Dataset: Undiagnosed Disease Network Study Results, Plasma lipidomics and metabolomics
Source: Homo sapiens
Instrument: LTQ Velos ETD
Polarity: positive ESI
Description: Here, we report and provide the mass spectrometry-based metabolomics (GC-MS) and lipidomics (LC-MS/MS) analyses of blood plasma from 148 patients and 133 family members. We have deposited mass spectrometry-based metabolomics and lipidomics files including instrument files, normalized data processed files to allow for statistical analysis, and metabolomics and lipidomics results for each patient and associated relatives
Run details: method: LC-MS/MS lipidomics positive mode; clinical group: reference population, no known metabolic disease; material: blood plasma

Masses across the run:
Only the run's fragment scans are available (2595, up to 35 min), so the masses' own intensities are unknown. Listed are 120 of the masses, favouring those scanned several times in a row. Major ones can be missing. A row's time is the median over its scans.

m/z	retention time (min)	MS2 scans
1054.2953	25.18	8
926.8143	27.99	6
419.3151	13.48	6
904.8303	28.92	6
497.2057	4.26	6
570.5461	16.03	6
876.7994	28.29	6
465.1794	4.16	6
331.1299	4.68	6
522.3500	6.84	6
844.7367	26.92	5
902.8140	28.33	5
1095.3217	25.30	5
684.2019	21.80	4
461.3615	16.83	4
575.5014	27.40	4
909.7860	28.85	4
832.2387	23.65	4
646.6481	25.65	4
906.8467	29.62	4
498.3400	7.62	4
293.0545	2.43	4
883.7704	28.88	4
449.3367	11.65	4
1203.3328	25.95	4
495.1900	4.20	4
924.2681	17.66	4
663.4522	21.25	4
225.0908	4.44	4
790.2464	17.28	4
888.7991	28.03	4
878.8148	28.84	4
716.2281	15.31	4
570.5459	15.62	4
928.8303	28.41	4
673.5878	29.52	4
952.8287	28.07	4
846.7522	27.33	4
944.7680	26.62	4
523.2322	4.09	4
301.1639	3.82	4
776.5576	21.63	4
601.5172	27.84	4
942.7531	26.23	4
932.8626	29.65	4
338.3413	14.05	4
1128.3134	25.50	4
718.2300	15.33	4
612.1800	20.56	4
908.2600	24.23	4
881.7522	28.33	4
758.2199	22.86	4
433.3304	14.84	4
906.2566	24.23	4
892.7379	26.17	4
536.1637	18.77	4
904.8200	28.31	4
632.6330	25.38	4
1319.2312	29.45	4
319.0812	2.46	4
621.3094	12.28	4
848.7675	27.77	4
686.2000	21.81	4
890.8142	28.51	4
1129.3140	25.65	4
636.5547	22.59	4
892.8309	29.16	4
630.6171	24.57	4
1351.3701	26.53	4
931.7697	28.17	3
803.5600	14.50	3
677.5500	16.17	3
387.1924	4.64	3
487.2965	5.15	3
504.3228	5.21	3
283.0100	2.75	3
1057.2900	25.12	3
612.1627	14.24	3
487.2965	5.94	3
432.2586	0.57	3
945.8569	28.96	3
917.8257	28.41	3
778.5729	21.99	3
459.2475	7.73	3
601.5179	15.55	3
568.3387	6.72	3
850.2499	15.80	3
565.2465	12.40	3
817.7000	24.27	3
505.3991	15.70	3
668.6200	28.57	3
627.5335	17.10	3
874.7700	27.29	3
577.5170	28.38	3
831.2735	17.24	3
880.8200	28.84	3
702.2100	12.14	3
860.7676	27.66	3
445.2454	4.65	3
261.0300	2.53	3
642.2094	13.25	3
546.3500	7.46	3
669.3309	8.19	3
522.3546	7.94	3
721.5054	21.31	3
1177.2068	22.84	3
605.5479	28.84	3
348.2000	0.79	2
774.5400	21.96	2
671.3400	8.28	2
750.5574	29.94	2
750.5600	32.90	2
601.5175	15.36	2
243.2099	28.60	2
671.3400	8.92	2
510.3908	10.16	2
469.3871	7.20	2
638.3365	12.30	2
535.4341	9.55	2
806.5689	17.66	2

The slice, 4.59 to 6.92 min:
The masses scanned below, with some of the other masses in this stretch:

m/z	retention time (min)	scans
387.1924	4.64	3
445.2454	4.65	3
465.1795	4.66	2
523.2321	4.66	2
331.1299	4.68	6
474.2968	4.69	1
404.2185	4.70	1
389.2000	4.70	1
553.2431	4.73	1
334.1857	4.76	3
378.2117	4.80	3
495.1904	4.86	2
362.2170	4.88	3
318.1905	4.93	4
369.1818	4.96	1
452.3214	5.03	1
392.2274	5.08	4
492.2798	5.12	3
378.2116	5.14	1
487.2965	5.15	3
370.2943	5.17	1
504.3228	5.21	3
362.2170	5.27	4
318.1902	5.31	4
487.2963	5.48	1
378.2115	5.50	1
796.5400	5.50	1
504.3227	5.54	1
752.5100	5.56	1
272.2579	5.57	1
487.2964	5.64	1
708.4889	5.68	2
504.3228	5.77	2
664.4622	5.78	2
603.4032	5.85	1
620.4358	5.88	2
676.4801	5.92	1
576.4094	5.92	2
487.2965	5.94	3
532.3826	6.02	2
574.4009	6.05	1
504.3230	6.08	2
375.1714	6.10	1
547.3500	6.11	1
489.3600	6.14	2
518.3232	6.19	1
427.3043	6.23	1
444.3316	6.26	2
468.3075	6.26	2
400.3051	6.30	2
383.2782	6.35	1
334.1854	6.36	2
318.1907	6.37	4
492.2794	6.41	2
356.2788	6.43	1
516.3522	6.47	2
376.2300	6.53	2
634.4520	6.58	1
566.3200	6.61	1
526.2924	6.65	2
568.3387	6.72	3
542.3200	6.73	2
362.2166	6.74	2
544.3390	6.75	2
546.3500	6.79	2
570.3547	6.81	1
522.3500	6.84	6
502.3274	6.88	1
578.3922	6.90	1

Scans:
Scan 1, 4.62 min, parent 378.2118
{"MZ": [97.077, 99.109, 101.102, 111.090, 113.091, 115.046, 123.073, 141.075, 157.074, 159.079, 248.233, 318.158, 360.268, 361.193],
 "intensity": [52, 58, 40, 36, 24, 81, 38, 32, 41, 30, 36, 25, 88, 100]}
Best ion formula, uncertain: C17H32NO8+. A better scan would help confirm this. Some main peaks are unassigned, so the spectrum may be mixed.

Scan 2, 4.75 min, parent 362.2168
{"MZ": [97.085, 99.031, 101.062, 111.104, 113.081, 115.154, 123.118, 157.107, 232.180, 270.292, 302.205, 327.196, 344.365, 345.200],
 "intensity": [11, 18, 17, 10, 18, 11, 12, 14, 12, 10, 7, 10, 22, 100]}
Composition C17H32NO7+; not identified further. A better scan would help confirm this. Some main peaks are unassigned, so the spectrum may be mixed.

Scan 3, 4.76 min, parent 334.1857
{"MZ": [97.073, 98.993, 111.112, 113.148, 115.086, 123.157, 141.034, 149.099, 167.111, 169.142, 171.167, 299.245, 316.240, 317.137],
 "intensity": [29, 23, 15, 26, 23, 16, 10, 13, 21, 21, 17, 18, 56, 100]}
Composition C15H28NO7+; not identified further. A better scan would help confirm this. Some main peaks are unassigned, so the spectrum may be mixed.

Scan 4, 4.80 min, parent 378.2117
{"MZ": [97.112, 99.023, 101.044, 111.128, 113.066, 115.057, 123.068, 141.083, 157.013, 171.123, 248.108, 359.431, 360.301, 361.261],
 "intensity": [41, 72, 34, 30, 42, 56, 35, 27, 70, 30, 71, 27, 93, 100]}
Best ion formula, uncertain: C17H32NO8+. A better scan would help confirm this. Some main peaks are unassigned, so the spectrum may be mixed.

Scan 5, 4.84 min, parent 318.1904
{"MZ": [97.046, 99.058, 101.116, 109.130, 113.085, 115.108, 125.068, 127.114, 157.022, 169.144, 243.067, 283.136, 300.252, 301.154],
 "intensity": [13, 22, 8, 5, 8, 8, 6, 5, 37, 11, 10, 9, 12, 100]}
Composition C15H28NO6+; not identified further. A better scan would help confirm this.

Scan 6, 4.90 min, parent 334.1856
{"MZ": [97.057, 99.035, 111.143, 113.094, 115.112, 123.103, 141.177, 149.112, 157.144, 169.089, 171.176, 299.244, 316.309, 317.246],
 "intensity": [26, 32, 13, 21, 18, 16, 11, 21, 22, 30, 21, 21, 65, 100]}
Composition C15H28NO7+; not identified further. A better scan would help confirm this. Some main peaks are unassigned, so the spectrum may be mixed.

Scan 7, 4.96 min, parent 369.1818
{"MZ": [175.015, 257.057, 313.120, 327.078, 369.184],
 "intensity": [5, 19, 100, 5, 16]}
Best ion formula, uncertain: C21H25N2O4+. A better scan would help confirm this.

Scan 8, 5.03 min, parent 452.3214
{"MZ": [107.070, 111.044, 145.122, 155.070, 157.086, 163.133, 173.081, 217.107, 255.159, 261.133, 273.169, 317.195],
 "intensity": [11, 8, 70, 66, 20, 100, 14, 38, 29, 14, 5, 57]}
Peaks explained: 217.107 C10H17O5+, 173.081 C8H13O4+, 163.133 C8H19O3+, 157.086 C8H13O3+, 155.070 C8H11O3+, 145.122 C8H17O2+. Likely Bis[2-(2-butoxyethoxy)ethyl] hexandioate, CCCCOCCOCCOC(=O)CCCCC(=O)OCCOCCOCCCC (C22H42O8, [M+NH4]+).
Candidates for C22H42O8 [M+NH4]+, with the chance of each:
- Bis[2-(2-butoxyethoxy)ethyl] hexandioate, CCCCOCCOCCOC(=O)CCCCC(=O)OCCOCCOCCCC (0.72)
- bis[2-[2-(2-methylpropoxy)ethoxy]ethyl] hexanedioate, CC(C)COCCOCCOC(=O)CCCCC(=O)OCCOCCOCC(C)C (0.07)
- bis[2-(2-butoxyethoxy)ethyl] 3-methylpentanedioate, CCCCOCCOCCOC(=O)CC(C)CC(=O)OCCOCCOCCCC (0.03)
- not listed (0.18)

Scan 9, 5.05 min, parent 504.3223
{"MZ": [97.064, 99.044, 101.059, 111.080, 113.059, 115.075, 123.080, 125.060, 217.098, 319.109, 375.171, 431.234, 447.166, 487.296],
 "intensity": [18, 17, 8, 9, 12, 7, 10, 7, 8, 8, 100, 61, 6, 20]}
Tentatively CC(C)(C)c1cc2c(c(C(C)(C)C)c1)OP(=O)(O)Oc1c(cc(C(C)(C)C)cc1C(C)(C)C)C2 (C29H43O4P, [M+NH4]+). A better scan would help confirm this.
Candidates for C29H43O4P [M+NH4]+, with the chance of each:
- CC(C)(C)c1cc2c(c(C(C)(C)C)c1)OP(=O)(O)Oc1c(cc(C(C)(C)C)cc1C(C)(C)C)C2 (0.56)
- not listed (0.44)

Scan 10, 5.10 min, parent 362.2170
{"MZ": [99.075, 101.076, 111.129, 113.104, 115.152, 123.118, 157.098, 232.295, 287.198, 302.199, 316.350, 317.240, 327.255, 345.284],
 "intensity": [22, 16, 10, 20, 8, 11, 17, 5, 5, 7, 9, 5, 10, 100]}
Composition C17H32NO7+; not identified further. A better scan would help confirm this. Some main peaks are unassigned, so the spectrum may be mixed.

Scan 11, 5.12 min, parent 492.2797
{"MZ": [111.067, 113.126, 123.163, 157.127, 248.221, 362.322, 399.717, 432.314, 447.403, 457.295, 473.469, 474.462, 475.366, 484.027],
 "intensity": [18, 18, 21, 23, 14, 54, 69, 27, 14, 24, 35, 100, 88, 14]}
Best ion formula, uncertain: C23H42NO10+. A better scan would help confirm this. Some main peaks are unassigned, so the spectrum may be mixed.

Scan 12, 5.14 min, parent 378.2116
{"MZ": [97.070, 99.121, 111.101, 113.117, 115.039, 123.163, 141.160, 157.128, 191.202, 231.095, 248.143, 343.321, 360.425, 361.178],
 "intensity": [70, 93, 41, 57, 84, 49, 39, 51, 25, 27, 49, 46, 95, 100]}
Best ion formula, uncertain: C17H32NO8+. A better scan would help confirm this. Some main peaks are unassigned, so the spectrum may be mixed.

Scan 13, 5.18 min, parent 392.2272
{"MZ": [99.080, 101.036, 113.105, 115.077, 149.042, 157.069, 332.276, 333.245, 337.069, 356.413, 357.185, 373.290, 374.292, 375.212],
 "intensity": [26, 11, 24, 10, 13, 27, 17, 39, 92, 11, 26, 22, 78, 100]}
Best ion formula, uncertain: C18H34NO8+. A better scan would help confirm this. Some main peaks are unassigned, so the spectrum may be mixed.

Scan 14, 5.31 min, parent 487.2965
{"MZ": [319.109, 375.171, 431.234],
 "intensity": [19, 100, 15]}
This mass peaks at the same time as that of scan 9, and together they fit one molecule, C29H43O4P, as [M+NH4]+ there and [M+H]+ here. Fragment formulas: 431.234 C25H36O4P+, 375.171 C21H28O4P+, 319.109 C17H20O4P+. Tentatively CC(C)(C)c1cc2c(c(C(C)(C)C)c1)OP(=O)(O)Oc1c(cc(C(C)(C)C)cc1C(C)(C)C)C2 (C29H43O4P, [M+H]+). Likely class: Organic phosphoric acids and derivatives.
Candidates for C29H43O4P [M+H]+, with the chance of each:
- CC(C)(C)c1cc2c(c(C(C)(C)C)c1)OP(=O)(O)Oc1c(cc(C(C)(C)C)cc1C(C)(C)C)C2 (0.54)
- CC(C)(C)c1ccc2c(C(C)(C)C)c1Cc1c(C(C)(C)C)ccc(c1C(C)(C)C)OP(=O)(O)O2 (0.04)
- COP1(=O)Oc2c(cc(C(C)(C)C)cc2C(C)(C)C)-c2cc(C(C)(C)C)cc(C(C)(C)C)c2O1 (0.04)
- CC(C)(C)c1cc2c(c(C(C)(C)C)c1)Cc1c(cc(C(C)(C)C)cc1C(C)(C)C)OP(=O)(O)O2 (0.04)
- not listed (0.34)

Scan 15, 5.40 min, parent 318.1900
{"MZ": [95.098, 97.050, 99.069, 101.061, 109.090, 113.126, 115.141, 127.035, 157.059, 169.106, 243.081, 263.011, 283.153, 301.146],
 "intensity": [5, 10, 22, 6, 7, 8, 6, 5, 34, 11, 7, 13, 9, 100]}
Composition C15H28NO6+; not identified further. A better scan would help confirm this. Some main peaks are unassigned, so the spectrum may be mixed.

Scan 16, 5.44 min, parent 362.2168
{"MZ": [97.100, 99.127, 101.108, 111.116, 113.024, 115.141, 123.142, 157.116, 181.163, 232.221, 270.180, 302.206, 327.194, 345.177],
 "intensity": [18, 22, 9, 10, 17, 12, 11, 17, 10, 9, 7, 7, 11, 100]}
Composition C17H32NO7+; not identified further. A better scan would help confirm this.

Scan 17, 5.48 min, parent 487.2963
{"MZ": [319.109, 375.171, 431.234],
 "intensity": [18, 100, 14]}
Peaks explained: 431.234 C25H36O4P+, 375.171 C21H28O4P+, 319.109 C17H20O4P+. Tentatively CC(C)(C)c1cc2c(c(C(C)(C)C)c1)OP(=O)(O)Oc1c(cc(C(C)(C)C)cc1C(C)(C)C)C2 (C29H43O4P, [M+H]+). Likely class: Organic phosphoric acids and derivatives.
Candidates for C29H43O4P [M+H]+, with the chance of each:
- CC(C)(C)c1cc2c(c(C(C)(C)C)c1)OP(=O)(O)Oc1c(cc(C(C)(C)C)cc1C(C)(C)C)C2 (0.54)
- CC(C)(C)c1ccc2c(C(C)(C)C)c1Cc1c(C(C)(C)C)ccc(c1C(C)(C)C)OP(=O)(O)O2 (0.04)
- COP1(=O)Oc2c(cc(C(C)(C)C)cc2C(C)(C)C)-c2cc(C(C)(C)C)cc(C(C)(C)C)c2O1 (0.04)
- CC(C)(C)c1cc2c(c(C(C)(C)C)c1)Cc1c(cc(C(C)(C)C)cc1C(C)(C)C)OP(=O)(O)O2 (0.04)
- not listed (0.34)

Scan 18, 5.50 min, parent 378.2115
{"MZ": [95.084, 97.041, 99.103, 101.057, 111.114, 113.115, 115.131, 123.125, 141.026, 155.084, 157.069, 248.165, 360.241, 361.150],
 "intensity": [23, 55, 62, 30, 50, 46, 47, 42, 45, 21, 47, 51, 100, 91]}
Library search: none. Formula: undetermined.

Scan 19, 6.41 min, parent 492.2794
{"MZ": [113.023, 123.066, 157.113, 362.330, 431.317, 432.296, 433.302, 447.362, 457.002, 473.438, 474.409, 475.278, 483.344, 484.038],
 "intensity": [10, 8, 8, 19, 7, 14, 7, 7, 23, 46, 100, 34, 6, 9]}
Composition C23H42NO10+; not identified further. A better scan would help confirm this.

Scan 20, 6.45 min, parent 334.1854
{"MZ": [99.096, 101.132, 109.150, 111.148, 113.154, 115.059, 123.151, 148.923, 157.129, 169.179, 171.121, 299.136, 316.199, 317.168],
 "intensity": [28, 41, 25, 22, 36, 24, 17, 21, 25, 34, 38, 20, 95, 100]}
Composition C15H28NO7+; not identified further. A better scan would help confirm this. Some main peaks are unassigned, so the spectrum may be mixed.

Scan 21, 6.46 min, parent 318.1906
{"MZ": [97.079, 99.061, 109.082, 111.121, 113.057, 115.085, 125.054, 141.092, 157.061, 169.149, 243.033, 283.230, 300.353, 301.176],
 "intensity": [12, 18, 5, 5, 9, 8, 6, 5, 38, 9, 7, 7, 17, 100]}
Composition C15H28NO6+; not identified further. A better scan would help confirm this. Some main peaks are unassigned, so the spectrum may be mixed.

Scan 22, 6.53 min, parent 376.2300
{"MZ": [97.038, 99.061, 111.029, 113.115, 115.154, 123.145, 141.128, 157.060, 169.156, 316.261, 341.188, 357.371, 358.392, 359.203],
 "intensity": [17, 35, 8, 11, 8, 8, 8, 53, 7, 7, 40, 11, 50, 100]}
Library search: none. Formula: undetermined. Neutral losses: NH3 to 359.203. Small ions: 157.060 C6H9N2O3+.

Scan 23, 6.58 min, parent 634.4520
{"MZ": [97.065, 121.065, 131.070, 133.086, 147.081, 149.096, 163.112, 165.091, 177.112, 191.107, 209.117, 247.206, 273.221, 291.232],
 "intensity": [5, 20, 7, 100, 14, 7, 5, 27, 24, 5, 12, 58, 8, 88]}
Peaks explained: 291.232 C19H31O2+, 247.206 C17H27O+, 165.091 C10H13O2+, 133.086 C6H13O3+. Tentatively Nonoxynol-9, CCCCCCCCCc1ccc(OCCOCCOCCOCCOCCOCCOCCOCCOCCO)cc1 (C33H60O10, [M+NH4]+). Likely class: Phenol ethers.
Candidates for C33H60O10 [M+NH4]+, with the chance of each:
- Nonoxynol-9, CCCCCCCCCc1ccc(OCCOCCOCCOCCOCCOCCOCCOCCOCCO)cc1 (0.52)
- CCC(C)CCC(CC)c1ccc(OCCOCCOCCOCCOCCOCCOCCOCCOCCO)cc1 (0.07)
- CCC(C)CC(C)(CC)c1ccc(OCCOCCOCCOCCOCCOCCOCCOCCOCCO)cc1 (0.06)
- CCCCCCC(C)(C)c1ccc(OCCOCCOCCOCCOCCOCCOCCOCCOCCO)cc1 (0.05)
- not listed (0.30)

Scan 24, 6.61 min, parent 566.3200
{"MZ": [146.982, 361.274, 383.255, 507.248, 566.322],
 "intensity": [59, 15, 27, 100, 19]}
Peaks explained: 507.248 C25H41NaO7P+, 146.982 C2H5NaO4P+. Likely the lipid LPC 20:4 (C28H50NO7P, [M+Na]+).

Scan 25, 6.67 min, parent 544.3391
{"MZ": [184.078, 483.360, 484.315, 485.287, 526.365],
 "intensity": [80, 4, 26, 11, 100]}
Composition C28H51NO7P+; not identified further. A better scan would help confirm this. Some main peaks are unassigned, so the spectrum may be mixed.

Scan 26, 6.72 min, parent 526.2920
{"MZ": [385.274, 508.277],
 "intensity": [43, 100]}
Best ion formula, uncertain: C30H36N7O2+. A better scan would help confirm this.

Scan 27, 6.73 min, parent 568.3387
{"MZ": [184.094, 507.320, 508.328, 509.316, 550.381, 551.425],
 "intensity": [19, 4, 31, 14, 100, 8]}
Composition C30H51NO7P+; not identified further. A better scan would help confirm this. Some main peaks are unassigned, so the spectrum may be mixed.

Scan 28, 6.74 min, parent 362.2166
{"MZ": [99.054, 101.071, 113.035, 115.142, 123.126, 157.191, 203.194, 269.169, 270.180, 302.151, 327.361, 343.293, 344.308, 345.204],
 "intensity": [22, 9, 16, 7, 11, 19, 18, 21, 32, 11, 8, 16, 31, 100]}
Composition C17H32NO7+; not identified further. A better scan would help confirm this. Some main peaks are unassigned, so the spectrum may be mixed.

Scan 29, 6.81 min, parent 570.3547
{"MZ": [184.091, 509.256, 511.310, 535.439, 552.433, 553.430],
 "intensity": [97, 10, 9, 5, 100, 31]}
Best ion formula, uncertain: C30H53NO7P+. A better scan would help confirm this. Some main peaks are unassigned, so the spectrum may be mixed.

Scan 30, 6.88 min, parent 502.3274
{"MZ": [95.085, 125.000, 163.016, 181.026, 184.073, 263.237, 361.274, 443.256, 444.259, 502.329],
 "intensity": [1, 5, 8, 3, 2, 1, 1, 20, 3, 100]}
Fragments: 443.256 C23H40O6P+, 361.274 C23H37O3+, 184.073 C5H15NO4P+, 181.026 C5H10O5P+, 163.016 C5H8O4P+, 125.000 C2H6O4P+. Likely the lipid LPC O-18:4 (C26H48NO6P, [M+H]+).

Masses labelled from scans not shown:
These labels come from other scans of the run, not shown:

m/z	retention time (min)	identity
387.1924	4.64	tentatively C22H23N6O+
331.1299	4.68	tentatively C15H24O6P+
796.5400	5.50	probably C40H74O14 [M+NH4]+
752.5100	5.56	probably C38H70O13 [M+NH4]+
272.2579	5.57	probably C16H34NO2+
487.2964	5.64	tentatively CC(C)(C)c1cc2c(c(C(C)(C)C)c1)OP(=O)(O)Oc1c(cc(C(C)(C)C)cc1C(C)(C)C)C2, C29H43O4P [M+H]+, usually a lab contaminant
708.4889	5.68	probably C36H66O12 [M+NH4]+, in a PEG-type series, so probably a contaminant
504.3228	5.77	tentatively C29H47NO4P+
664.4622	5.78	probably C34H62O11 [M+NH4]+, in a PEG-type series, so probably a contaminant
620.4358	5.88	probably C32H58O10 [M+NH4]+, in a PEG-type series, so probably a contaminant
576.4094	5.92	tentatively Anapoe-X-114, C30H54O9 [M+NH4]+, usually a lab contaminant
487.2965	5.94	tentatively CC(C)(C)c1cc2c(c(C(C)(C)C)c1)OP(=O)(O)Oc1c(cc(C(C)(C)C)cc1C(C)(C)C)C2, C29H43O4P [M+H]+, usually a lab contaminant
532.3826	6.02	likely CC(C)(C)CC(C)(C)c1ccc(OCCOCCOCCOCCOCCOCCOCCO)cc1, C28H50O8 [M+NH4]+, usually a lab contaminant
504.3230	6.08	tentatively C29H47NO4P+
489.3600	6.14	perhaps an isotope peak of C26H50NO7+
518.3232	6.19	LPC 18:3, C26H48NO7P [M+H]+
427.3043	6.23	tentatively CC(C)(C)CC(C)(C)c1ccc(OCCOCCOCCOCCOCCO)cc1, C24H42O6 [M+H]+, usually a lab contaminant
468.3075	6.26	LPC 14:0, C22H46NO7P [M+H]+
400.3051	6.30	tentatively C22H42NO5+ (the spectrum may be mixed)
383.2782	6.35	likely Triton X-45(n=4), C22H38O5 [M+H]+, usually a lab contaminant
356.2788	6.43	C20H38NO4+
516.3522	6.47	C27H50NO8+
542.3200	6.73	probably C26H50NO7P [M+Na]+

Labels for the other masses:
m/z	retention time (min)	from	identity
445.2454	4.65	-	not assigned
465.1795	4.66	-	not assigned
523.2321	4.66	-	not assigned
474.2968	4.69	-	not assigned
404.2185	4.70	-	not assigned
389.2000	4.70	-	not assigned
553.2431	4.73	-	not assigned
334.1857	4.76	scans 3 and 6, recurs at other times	probably C15H28NO7+ (the spectrum may be mixed) (perhaps background, or a peak's tail)
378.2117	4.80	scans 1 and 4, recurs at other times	tentatively C17H32NO8+ (the spectrum may be mixed) (perhaps background, or a peak's tail)
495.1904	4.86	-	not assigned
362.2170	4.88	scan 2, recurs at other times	probably C17H32NO7+ (the spectrum may be mixed) (perhaps background, or a peak's tail)
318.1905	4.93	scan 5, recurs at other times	probably C15H28NO6+ (perhaps background, or a peak's tail)
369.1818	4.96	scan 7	tentatively C21H25N2O4+
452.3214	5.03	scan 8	likely Bis[2-(2-butoxyethoxy)ethyl] hexandioate, C22H42O8 [M+NH4]+, usually a lab contaminant
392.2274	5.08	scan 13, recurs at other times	tentatively C18H34NO8+ (the spectrum may be mixed) (perhaps background, or a peak's tail)
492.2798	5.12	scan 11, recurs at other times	tentatively C23H42NO10+ (the spectrum may be mixed) (perhaps background, or a peak's tail)
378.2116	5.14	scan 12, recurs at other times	tentatively C17H32NO8+ (the spectrum may be mixed) (perhaps background, or a peak's tail)
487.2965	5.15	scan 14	tentatively CC(C)(C)c1cc2c(c(C(C)(C)C)c1)OP(=O)(O)Oc1c(cc(C(C)(C)C)cc1C(C)(C)C)C2, C29H43O4P [M+H]+, usually a lab contaminant
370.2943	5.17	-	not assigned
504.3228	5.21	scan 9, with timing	probably [M+NH4]+ of the molecule that gives 487.2965 (C29H43O4P), usually a lab contaminant
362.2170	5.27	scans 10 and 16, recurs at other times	probably C17H32NO7+ (the spectrum may be mixed) (perhaps background, or a peak's tail)
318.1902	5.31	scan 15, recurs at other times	probably C15H28NO6+ (the spectrum may be mixed) (perhaps background, or a peak's tail)
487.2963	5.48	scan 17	tentatively CC(C)(C)c1cc2c(c(C(C)(C)C)c1)OP(=O)(O)Oc1c(cc(C(C)(C)C)cc1C(C)(C)C)C2, C29H43O4P [M+H]+, usually a lab contaminant
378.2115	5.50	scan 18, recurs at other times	not assigned (perhaps background, or a peak's tail)
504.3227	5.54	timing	probably [M+NH4]+ of the molecule that gives 487.2963 (C29H43O4P), usually a lab contaminant
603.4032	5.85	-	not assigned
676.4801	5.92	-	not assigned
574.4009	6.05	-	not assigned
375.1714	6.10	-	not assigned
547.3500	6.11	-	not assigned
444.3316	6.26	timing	probably [M+NH4]+ of the molecule that gives 427.3043 (tentatively CC(C)(C)CC(C)(C)c1ccc(OCCOCCOCCOCCOCCO)cc1), usually a lab contaminant
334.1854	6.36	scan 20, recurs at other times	probably C15H28NO7+ (the spectrum may be mixed) (perhaps background, or a peak's tail)
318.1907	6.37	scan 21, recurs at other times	probably C15H28NO6+ (the spectrum may be mixed) (perhaps background, or a peak's tail)
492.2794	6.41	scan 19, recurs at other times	probably C23H42NO10+ (perhaps background, or a peak's tail)
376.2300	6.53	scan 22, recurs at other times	not assigned (perhaps background, or a peak's tail)
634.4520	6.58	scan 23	tentatively Nonoxynol-9, C33H60O10 [M+NH4]+, usually a lab contaminant
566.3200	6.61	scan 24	likely LPC 20:4, C28H50NO7P [M+Na]+
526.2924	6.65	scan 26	tentatively C30H36N7O2+
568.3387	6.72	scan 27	probably C30H51NO7P+ (the spectrum may be mixed)
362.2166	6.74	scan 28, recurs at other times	probably C17H32NO7+ (the spectrum may be mixed) (perhaps background, or a peak's tail)
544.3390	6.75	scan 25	probably C28H51NO7P+ (the spectrum may be mixed)
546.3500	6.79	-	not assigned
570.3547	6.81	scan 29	tentatively C30H53NO7P+ (the spectrum may be mixed)
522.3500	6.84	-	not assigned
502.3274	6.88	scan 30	likely LPC O-18:4, C26H48NO6P [M+H]+
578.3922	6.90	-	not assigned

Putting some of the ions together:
- At 5.15 min, 2 masses probably come from one molecule, tentatively CC(C)(C)c1cc2c(c(C(C)(C)C)c1)OP(=O)(O)Oc1c(cc(C(C)(C)C)cc1C(C)(C)C)C2 (C29H43O4P), usually a lab contaminant: 487.2965 [M+H]+ and 504.3228 [M+NH4]+.
- At 5.48 min, 2 masses probably come from one molecule, tentatively CC(C)(C)c1cc2c(c(C(C)(C)C)c1)OP(=O)(O)Oc1c(cc(C(C)(C)C)cc1C(C)(C)C)C2 (C29H43O4P), usually a lab contaminant: 487.2963 [M+H]+ and 504.3227 [M+NH4]+.
- At 6.23 min, 2 masses probably come from one molecule, tentatively CC(C)(C)CC(C)(C)c1ccc(OCCOCCOCCOCCOCCO)cc1 (C24H42O6), usually a lab contaminant: 427.3043 [M+H]+ and 444.3316 [M+NH4]+.